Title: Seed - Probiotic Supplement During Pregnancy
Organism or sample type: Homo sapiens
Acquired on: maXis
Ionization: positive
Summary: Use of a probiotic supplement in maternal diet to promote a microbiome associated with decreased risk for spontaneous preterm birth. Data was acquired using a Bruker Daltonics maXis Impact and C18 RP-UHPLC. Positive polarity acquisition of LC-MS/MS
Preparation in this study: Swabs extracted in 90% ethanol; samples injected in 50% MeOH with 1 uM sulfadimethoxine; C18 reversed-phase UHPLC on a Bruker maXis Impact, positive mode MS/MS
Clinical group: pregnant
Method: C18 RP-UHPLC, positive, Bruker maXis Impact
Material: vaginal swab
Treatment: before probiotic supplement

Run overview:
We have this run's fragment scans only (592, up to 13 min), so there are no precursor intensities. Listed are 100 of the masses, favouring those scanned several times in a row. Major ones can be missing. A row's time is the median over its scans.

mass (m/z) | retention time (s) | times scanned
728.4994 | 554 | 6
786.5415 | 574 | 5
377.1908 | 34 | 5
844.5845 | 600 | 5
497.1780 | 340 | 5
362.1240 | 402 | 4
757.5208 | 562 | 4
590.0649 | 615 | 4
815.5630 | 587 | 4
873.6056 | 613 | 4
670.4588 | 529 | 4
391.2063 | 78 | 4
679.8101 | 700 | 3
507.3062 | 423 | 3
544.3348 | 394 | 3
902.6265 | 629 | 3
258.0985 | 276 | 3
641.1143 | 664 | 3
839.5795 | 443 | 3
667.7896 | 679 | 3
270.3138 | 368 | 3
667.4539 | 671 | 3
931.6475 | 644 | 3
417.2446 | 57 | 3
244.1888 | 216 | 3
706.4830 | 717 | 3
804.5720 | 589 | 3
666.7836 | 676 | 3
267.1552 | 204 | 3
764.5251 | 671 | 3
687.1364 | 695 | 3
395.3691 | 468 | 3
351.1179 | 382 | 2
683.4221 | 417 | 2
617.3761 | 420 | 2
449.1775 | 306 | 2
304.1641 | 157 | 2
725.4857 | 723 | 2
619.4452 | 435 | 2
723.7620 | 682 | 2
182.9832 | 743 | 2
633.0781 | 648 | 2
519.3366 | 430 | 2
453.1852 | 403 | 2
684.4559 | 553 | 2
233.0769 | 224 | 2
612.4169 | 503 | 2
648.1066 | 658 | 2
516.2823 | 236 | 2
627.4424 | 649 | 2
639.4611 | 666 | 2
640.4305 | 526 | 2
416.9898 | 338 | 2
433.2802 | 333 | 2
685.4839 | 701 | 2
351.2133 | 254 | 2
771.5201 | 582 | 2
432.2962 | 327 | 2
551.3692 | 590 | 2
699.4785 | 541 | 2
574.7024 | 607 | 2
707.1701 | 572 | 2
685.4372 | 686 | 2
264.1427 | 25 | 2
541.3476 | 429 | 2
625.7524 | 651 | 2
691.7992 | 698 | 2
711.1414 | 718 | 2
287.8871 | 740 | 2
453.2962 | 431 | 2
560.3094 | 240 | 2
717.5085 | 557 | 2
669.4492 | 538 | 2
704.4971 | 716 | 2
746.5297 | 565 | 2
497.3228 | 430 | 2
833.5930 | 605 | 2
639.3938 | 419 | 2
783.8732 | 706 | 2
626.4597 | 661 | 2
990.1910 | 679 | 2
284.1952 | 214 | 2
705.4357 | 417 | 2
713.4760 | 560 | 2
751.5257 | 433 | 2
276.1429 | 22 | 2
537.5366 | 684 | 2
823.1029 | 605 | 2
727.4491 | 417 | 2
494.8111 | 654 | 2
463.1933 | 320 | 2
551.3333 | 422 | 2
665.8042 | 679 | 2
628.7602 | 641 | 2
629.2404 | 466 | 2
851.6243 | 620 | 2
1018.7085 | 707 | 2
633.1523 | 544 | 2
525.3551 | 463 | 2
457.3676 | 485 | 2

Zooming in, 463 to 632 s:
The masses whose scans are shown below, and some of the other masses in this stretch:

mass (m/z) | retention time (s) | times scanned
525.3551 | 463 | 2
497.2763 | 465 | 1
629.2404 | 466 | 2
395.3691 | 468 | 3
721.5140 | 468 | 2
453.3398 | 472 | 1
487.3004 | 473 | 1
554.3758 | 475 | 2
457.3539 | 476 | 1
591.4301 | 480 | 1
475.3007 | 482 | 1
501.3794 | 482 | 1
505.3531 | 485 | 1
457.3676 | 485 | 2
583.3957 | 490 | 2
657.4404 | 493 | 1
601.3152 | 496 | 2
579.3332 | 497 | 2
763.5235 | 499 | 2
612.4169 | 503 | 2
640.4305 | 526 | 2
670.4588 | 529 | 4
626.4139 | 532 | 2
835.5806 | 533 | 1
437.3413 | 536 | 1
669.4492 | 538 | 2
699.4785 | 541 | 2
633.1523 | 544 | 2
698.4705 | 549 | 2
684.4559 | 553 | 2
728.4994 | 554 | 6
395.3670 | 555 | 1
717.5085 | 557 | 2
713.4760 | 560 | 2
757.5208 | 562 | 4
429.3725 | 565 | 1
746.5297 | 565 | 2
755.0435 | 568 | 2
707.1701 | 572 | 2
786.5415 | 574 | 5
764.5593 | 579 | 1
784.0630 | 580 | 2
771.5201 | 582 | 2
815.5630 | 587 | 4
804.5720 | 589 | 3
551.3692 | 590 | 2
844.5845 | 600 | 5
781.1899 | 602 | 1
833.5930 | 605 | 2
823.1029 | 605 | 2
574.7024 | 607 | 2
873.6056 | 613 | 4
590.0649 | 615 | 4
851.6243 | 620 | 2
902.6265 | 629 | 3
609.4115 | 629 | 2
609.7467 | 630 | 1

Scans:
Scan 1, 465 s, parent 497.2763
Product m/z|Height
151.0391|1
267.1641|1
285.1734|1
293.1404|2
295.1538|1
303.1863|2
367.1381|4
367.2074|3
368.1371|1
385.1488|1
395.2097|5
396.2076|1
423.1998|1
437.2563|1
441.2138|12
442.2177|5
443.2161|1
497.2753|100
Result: Best ion formula, uncertain: C28H42NaO4S+. This scan alone may not settle the call.

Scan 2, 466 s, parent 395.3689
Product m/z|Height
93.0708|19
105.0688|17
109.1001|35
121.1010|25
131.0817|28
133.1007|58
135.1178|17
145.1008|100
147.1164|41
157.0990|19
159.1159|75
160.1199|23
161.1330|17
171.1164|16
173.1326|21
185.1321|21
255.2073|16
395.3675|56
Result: Best ion formula, uncertain: C29H47+. Estimated probability 0.88. Likely class: Steroids and steroid derivatives.
Possible structures (probability):
- Ikshusterol, CCC(CCC(C)C1CCC2C3C(O)C=C4CC(O)CCC4(C)C3CCC12C)C(C)C as [M+H-2H2O]+, p=19%
- Stigmast-4-ene-3,6-diol, CCC(CCC(C)C1CCC2C3CC(O)C4=CC(O)CCC4(C)C3CCC12C)C(C)C as [M+H-2H2O]+, p=4%
- CCC(CCC(C)C1CCC2C3C=CC4=CC=CCC4(C)C3CCC12C)C(C)C as [M+H]+, p=4%
- other, p=73%
Peak assignments:
- 93.0708 = C7H9+
- 105.0688 = C8H9+
- 109.1001 = C8H13+
- 121.1010 = C9H13+
- 133.1007 = C10H13+
- 135.1178 = C10H15+
- 145.1008 = C11H13+
- 147.1164 = C11H15+
- 159.1159 = C12H15+
- 161.1330 = C12H17+
- 171.1164 = C13H15+
- 173.1326 = C13H17+
- 185.1321 = C14H17+
- 395.3675 = C29H47+ precursor

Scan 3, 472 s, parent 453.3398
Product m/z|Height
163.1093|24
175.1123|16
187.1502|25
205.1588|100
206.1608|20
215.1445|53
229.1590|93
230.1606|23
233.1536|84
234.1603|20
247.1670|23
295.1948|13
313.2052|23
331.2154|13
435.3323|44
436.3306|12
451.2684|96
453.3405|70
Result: The ion is C30H45O3+. This scan alone may not settle the call. Estimated probability 0.97.
Peak assignments:
- 175.1123 = C12H15O+
- 187.1502 = C14H19+
- 205.1588 = C14H21O+
- 215.1445 = C15H19O+
- 229.1590 = C16H21O+
- 233.1536 = C15H21O2+
- 247.1670 = C16H23O2+
- 453.3405 = C30H45O3+ precursor

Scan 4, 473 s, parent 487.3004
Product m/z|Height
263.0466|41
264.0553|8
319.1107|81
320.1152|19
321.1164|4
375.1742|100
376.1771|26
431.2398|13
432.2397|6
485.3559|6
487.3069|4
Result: [M+H]+ of C29H43O4P; best candidate, uncertain: CC(C)(C)c1cc2c(c(C(C)(C)C)c1)OP(=O)(O)Oc1c(cc(C(C)(C)C)cc1C(C)(C)C)C2. Estimated probability 0.58. Likely class: Organic phosphoric acids and derivatives.
Possible structures for C29H43O4P [M+H]+ (probability):
- CC(C)(C)c1cc2c(c(C(C)(C)C)c1)OP(=O)(O)Oc1c(cc(C(C)(C)C)cc1C(C)(C)C)C2, p=58%
- other, p=42%
Peak assignments:
- 319.1107 = C17H20O4P+
- 375.1742 = C21H28O4P+
- 431.2398 = C25H36O4P+ (C4H8 lost)

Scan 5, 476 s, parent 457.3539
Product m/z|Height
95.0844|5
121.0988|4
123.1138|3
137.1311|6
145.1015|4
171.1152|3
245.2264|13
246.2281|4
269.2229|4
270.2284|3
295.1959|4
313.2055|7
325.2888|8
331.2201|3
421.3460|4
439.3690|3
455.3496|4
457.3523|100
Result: Best ion formula, uncertain: C30H47O3+. The selected precursor is its M+2 isotope peak. Estimated probability 0.52.

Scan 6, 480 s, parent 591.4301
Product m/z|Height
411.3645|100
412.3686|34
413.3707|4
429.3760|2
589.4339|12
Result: Likely formula C35H58O7 ([M+H]+, ion C35H59O7+). This scan alone may not settle the call. Estimated probability 0.72.
Possible structures for C35H58O7 [M+H]+ (probability):
- CCC(CCC(C)C1CCC2C3C(=O)C=C4CC(OC5OC(CO)C(O)C(O)C5O)CCC4(C)C3CCC12C)C(C)C, p=12%
- other, p=88%
Peak assignments:
- 411.3645 = C29H47O+

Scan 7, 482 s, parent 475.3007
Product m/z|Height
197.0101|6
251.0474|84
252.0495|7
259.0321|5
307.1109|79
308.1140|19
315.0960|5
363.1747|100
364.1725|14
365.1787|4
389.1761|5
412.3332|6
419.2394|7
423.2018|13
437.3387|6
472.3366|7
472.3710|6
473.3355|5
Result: Likely formula C28H43O4P ([M+H]+, ion C28H44O4P+). Estimated probability 0.88. Likely class: Organic phosphoric acids and derivatives.
Peak assignments:
- 307.1109 = C16H20O4P+
- 363.1747 = C20H28O4P+
- 419.2394 = C24H36O4P+ (C4H8 lost)

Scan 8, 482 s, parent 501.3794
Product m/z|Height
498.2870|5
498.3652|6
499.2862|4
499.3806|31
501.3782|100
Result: Best ion formula, uncertain: C28H53O7+. This ion alone may not settle the call.

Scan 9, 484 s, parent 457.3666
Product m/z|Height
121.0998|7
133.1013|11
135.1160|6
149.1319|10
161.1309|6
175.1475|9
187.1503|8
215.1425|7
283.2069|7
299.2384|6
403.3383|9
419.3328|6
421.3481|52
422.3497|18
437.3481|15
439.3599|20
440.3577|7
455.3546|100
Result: Best ion formula, uncertain: C30H49O3+. This scan alone may not settle the call.

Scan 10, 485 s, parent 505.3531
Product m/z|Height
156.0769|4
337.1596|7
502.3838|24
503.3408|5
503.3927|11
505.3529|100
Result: Best ion formula, uncertain: C28H50NaO6+. This ion alone may not settle the call.

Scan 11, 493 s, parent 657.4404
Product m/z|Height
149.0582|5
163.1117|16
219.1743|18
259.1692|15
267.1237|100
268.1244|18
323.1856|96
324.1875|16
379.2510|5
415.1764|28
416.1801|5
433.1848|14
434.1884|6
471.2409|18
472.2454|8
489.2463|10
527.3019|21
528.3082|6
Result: [M+H]+ of C39H60O8; best candidate, uncertain: CC(C)(C)c1cc(CCC(=O)OCC(CO)(CO)COC(=O)CCc2cc(C(C)(C)C)c(O)c(C(C)(C)C)c2)cc(C(C)(C)C)c1O. Estimated probability 0.65. Likely class: Benzene and substituted derivatives.
Possible structures for C39H60O8 [M+H]+ (probability):
- CC(C)(C)c1cc(CCC(=O)OCC(CO)(CO)COC(=O)CCc2cc(C(C)(C)C)c(O)c(C(C)(C)C)c2)cc(C(C)(C)C)c1O, p=65%
- CC(C)(C)c1cc(CCC(=O)OCC(C)(COC(=O)CCc2cc(C(C)(C)C)c(O)c(C(C)(C)C)c2)C(O)O)cc(C(C)(C)C)c1O, p=7%
- other, p=28%
Peak assignments:
- 149.0582 = C9H9O2+
- 163.1117 = C11H15O+
- 219.1743 = C15H23O+
- 259.1692 = C17H23O2+
- 267.1237 = C14H19O5+
- 323.1856 = C18H27O5+
- 379.2510 = C22H35O5+
- 415.1764 = C23H27O7+
- 433.1848 = C23H29O8+
- 471.2409 = C27H35O7+
- 489.2463 = C27H37O8+
- 527.3019 = C31H43O7+

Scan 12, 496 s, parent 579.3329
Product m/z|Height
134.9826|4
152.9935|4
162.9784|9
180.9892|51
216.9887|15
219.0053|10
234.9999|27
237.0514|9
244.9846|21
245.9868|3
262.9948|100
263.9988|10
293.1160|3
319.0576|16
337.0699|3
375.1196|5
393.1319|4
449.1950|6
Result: Likely formula C28H51O10P ([M+H]+, ion C28H52O10P+). This scan alone may not settle the call. Estimated probability 0.78.
Possible structures for C28H51O10P [M+H]+ (probability):
- CCCCOC(=O)CC(C(=O)OCCCC)P(=O)(OCCCC)C(CC(=O)OCCCC)C(=O)OCCCC (in silico), p=13%
- other, p=87%
Peak assignments:
- 134.9826 = C3H4O4P+
- 152.9935 = C3H6O5P+
- 162.9784 = C4H4O5P+
- 180.9892 = C4H6O6P+
- 216.9887 = C7H6O6P+
- 219.0053 = C7H8O6P+
- 234.9999 = C7H8O7P+
- 237.0514 = C8H14O6P+
- 244.9846 = C8H6O7P+
- 393.1319 = C16H26O9P+
- 449.1950 = C20H34O9P+

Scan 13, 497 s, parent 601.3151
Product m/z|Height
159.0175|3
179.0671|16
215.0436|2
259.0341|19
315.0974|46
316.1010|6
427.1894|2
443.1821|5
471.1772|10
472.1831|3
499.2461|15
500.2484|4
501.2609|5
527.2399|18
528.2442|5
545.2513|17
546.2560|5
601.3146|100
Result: Appears at about the same time as scan 12, and together they fit one molecule, C28H51O10P, as [M+H]+ there and [M+Na]+ here. That would make the ion C28H51NaO10P+.
Peak assignments:
- 159.0175 = C4H9NaO3P+
- 179.0671 = C8H12NaO3+
- 215.0436 = C7H13NaO4P+
- 427.1894 = C19H33NaO7P+
- 443.1821 = C19H33NaO8P+
- 471.1772 = C20H33NaO9P+
- 527.2399 = C24H41NaO9P+ (C4H10O lost)
- 545.2513 = C24H43NaO10P+ (C4H8 lost)
- 601.3146 = C28H51NaO10P+ precursor

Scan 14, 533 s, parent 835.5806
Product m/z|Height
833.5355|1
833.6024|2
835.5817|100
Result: Best ion formula, uncertain: C42H84NaO14+. This ion alone may not settle the call.

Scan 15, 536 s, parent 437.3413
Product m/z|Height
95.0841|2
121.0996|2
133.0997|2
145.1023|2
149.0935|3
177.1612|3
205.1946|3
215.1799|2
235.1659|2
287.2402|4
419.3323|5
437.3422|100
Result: Best ion formula, uncertain: C30H45O2+. Estimated probability 0.87.
Peak assignments:
- 95.0841 = C7H11+
- 121.0996 = C9H13+
- 133.0997 = C10H13+
- 145.1023 = C11H13+
- 205.1946 = C15H25+
- 215.1799 = C16H23+
- 287.2402 = C20H31O+
- 419.3323 = C30H43O+ (H2O lost)
- 437.3422 = C30H45O2+ precursor

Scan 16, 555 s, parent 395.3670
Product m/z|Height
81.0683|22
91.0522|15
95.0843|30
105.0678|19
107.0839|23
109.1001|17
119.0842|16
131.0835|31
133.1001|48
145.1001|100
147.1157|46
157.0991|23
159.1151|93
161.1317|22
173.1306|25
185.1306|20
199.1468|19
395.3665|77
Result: Best ion formula, uncertain: C29H47+. Estimated probability 0.88. Likely class: Steroids and steroid derivatives.
Possible structures (probability):
- Ikshusterol, CCC(CCC(C)C1CCC2C3C(O)C=C4CC(O)CCC4(C)C3CCC12C)C(C)C as [M+H-2H2O]+, p=19%
- Stigmast-4-ene-3,6-diol, CCC(CCC(C)C1CCC2C3CC(O)C4=CC(O)CCC4(C)C3CCC12C)C(C)C as [M+H-2H2O]+, p=4%
- CCC(CCC(C)C1CCC2C3C=CC4=CC=CCC4(C)C3CCC12C)C(C)C as [M+H]+, p=4%
- other, p=73%
Peak assignments:
- 81.0683 = C6H9+
- 95.0843 = C7H11+
- 107.0839 = C8H11+
- 109.1001 = C8H13+
- 119.0842 = C9H11+
- 133.1001 = C10H13+
- 145.1001 = C11H13+
- 147.1157 = C11H15+
- 161.1317 = C12H17+
- 199.1468 = C15H19+
- 395.3665 = C29H47+ precursor

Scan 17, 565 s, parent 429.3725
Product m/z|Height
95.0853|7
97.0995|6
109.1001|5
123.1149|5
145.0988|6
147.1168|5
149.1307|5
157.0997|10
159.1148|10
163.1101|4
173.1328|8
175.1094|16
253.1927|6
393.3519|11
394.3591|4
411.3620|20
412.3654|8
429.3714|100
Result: [M+H]+ of C29H48O2; a weak lead is CCC(CCC(C)C1CCC2C3C(=O)C=C4CC(O)CCC4(C)C3CCC12C)C(C)C or something close to it. Estimated probability 0.50. Likely class: Steroids and steroid derivatives.
Possible structures for C29H48O2 [M+H]+ (probability):
- CCC(CCC(C)C1CCC2C3C(=O)C=C4CC(O)CCC4(C)C3CCC12C)C(C)C, p=24%
- 6alpha-hydroxystigmast-4-en-3-one, CCC(CCC(C)C1CCC2C3CC(O)C4=CC(=O)CCC4(C)C3CCC12C)C(C)C, p=10%
- CCC(CCC(C)C1CCC2C3C(C=O)=C4CC(O)CCC4(C)C3CCC12C)C(C)C, p=5%
- other, p=61%
Peak assignments:
- 95.0853 = C7H11+
- 97.0995 = C7H13+
- 109.1001 = C8H13+
- 147.1168 = C11H15+
- 157.0997 = C12H13+
- 163.1101 = C11H15O+
- 173.1328 = C13H17+
- 393.3519 = C29H45+ (2 H2O lost)
- 411.3620 = C29H47O+ (H2O lost)
- 429.3714 = C29H49O2+ precursor

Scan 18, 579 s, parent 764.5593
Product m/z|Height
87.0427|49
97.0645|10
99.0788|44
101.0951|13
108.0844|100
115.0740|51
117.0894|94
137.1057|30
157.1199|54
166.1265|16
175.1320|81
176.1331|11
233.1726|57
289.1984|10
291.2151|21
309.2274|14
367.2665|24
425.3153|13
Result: Best ion formula, uncertain: C44H79NO7P+. This scan alone may not settle the call. Estimated probability 0.80.
Peak assignments:
- 87.0427 = C4H7O2+
- 97.0645 = C6H9O+
- 99.0788 = C6H11O+
- 101.0951 = C6H13O+
- 115.0740 = C6H11O2+
- 117.0894 = C6H13O2+
- 175.1320 = C9H19O3+
- 233.1726 = C12H25O4+
- 425.3153 = C25H46O3P+

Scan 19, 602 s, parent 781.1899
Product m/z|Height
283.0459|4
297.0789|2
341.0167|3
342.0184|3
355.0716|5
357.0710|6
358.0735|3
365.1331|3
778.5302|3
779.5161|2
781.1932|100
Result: Reads as siloxane background ion. This scan alone may not settle the call. Estimated probability 0.89.

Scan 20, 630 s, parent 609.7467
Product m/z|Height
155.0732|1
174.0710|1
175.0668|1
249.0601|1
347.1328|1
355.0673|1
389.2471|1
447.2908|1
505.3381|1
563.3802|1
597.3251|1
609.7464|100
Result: Reads as siloxane background ion. This scan alone may not settle the call. Estimated probability 0.93.

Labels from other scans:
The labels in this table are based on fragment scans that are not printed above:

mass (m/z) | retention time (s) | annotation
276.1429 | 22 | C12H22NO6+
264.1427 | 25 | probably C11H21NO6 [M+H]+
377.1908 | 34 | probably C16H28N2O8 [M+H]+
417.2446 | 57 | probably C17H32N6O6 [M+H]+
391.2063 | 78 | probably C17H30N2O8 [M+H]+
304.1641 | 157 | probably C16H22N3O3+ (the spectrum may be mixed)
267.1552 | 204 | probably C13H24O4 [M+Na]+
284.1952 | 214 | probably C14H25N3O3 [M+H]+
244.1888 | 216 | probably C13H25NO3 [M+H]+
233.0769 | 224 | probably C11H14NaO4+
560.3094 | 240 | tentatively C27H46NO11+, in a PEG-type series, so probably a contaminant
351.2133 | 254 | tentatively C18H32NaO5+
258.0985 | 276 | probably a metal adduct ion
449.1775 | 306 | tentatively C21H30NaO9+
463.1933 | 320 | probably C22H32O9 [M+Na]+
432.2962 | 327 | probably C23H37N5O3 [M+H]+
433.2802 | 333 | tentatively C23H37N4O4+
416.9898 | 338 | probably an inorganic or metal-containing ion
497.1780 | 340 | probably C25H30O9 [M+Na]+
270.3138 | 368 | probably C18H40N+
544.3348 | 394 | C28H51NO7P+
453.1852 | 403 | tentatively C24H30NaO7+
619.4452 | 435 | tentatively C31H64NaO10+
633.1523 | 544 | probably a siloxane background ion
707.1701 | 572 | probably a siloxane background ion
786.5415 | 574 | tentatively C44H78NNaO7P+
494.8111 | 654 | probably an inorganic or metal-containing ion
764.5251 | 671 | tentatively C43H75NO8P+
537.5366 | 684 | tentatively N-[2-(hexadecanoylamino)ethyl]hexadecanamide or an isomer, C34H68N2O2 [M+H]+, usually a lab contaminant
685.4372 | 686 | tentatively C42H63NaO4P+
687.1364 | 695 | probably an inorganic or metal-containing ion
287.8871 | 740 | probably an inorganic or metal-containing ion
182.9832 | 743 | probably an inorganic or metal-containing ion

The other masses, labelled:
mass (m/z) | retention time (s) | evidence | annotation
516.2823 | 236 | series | probably an ethoxylated polymer, in a series with steps of C2H4O
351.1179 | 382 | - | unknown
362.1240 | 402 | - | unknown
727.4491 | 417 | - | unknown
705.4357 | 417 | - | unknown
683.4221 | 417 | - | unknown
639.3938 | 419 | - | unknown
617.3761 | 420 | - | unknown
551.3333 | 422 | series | probably an ethoxylated polymer, in a series with steps of C2H4O
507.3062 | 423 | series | probably an ethoxylated polymer, in a series with steps of C2H4O
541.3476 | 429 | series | probably an ethoxylated polymer, in a series with steps of C2H4O
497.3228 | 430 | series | probably an ethoxylated polymer, in a series with steps of C2H4O
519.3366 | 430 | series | probably an ethoxylated polymer, in a series with steps of C2H4O
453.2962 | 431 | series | probably an ethoxylated polymer, in a series with steps of C2H4O
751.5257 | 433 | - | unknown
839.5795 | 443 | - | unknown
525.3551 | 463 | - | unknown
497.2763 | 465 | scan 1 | tentatively C28H42NaO4S+
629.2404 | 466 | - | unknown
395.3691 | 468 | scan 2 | tentatively C29H47+
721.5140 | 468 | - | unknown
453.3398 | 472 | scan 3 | probably C30H45O3+
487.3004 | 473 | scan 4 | tentatively CC(C)(C)c1cc2c(c(C(C)(C)C)c1)OP(=O)(O)Oc1c(cc(C(C)(C)C)cc1C(C)(C)C)C2, C29H43O4P [M+H]+, usually a lab contaminant
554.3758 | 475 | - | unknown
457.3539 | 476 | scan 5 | perhaps an isotope peak of C30H47O3+
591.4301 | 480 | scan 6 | probably C35H58O7 [M+H]+
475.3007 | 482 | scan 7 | probably C28H43O4P [M+H]+
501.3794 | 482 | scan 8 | tentatively C28H53O7+
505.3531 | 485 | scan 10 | tentatively C28H50NaO6+
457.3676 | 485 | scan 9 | tentatively C30H49O3+
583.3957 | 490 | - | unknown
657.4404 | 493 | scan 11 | tentatively CC(C)(C)c1cc(CCC(=O)OCC(CO)(CO)COC(=O)CCc2cc(C(C)(C)C)c(O)c(C(C)(C)C)c2)cc(C(C)(C)C)c1O, C39H60O8 [M+H]+, usually a lab contaminant
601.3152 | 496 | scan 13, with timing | probably [M+Na]+ of the molecule that gives 579.3332 (C28H51O10P)
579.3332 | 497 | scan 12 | probably C28H51O10P [M+H]+
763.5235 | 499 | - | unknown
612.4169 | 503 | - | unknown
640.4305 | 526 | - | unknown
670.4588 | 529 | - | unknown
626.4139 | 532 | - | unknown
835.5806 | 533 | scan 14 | tentatively C42H84NaO14+
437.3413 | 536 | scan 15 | tentatively C30H45O2+
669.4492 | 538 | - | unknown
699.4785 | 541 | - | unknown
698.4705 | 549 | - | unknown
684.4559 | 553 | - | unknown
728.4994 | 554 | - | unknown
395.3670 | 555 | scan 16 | tentatively C29H47+
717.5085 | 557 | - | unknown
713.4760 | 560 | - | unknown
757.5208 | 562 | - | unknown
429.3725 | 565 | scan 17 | tentatively CCC(CCC(C)C1CCC2C3C(=O)C=C4CC(O)CCC4(C)C3CCC12C)C(C)C or an isomer, C29H48O2 [M+H]+
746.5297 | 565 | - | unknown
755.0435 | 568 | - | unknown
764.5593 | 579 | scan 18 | tentatively C44H79NO7P+
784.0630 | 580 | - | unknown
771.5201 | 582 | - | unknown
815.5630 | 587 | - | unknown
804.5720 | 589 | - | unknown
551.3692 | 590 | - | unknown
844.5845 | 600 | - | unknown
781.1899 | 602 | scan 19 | probably a siloxane background ion
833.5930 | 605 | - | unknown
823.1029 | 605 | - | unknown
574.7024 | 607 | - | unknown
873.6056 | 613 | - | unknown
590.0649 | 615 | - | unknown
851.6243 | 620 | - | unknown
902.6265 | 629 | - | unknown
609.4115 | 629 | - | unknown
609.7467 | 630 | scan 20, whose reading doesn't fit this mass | unknown
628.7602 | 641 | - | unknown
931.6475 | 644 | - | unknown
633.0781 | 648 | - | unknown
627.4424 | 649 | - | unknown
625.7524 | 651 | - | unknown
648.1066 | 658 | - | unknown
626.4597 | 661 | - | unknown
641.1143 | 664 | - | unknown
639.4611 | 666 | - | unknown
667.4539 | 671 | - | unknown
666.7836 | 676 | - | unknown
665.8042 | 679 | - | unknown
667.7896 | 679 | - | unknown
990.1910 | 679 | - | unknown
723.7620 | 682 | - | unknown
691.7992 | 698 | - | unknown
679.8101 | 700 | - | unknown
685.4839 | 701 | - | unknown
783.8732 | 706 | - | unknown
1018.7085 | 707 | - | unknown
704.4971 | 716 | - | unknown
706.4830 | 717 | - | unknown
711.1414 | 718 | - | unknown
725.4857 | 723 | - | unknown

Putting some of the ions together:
- At 497 s, 2 masses probably come from one molecule, C28H51O10P: 579.3332 [M+H]+ and 601.3152 [M+Na]+.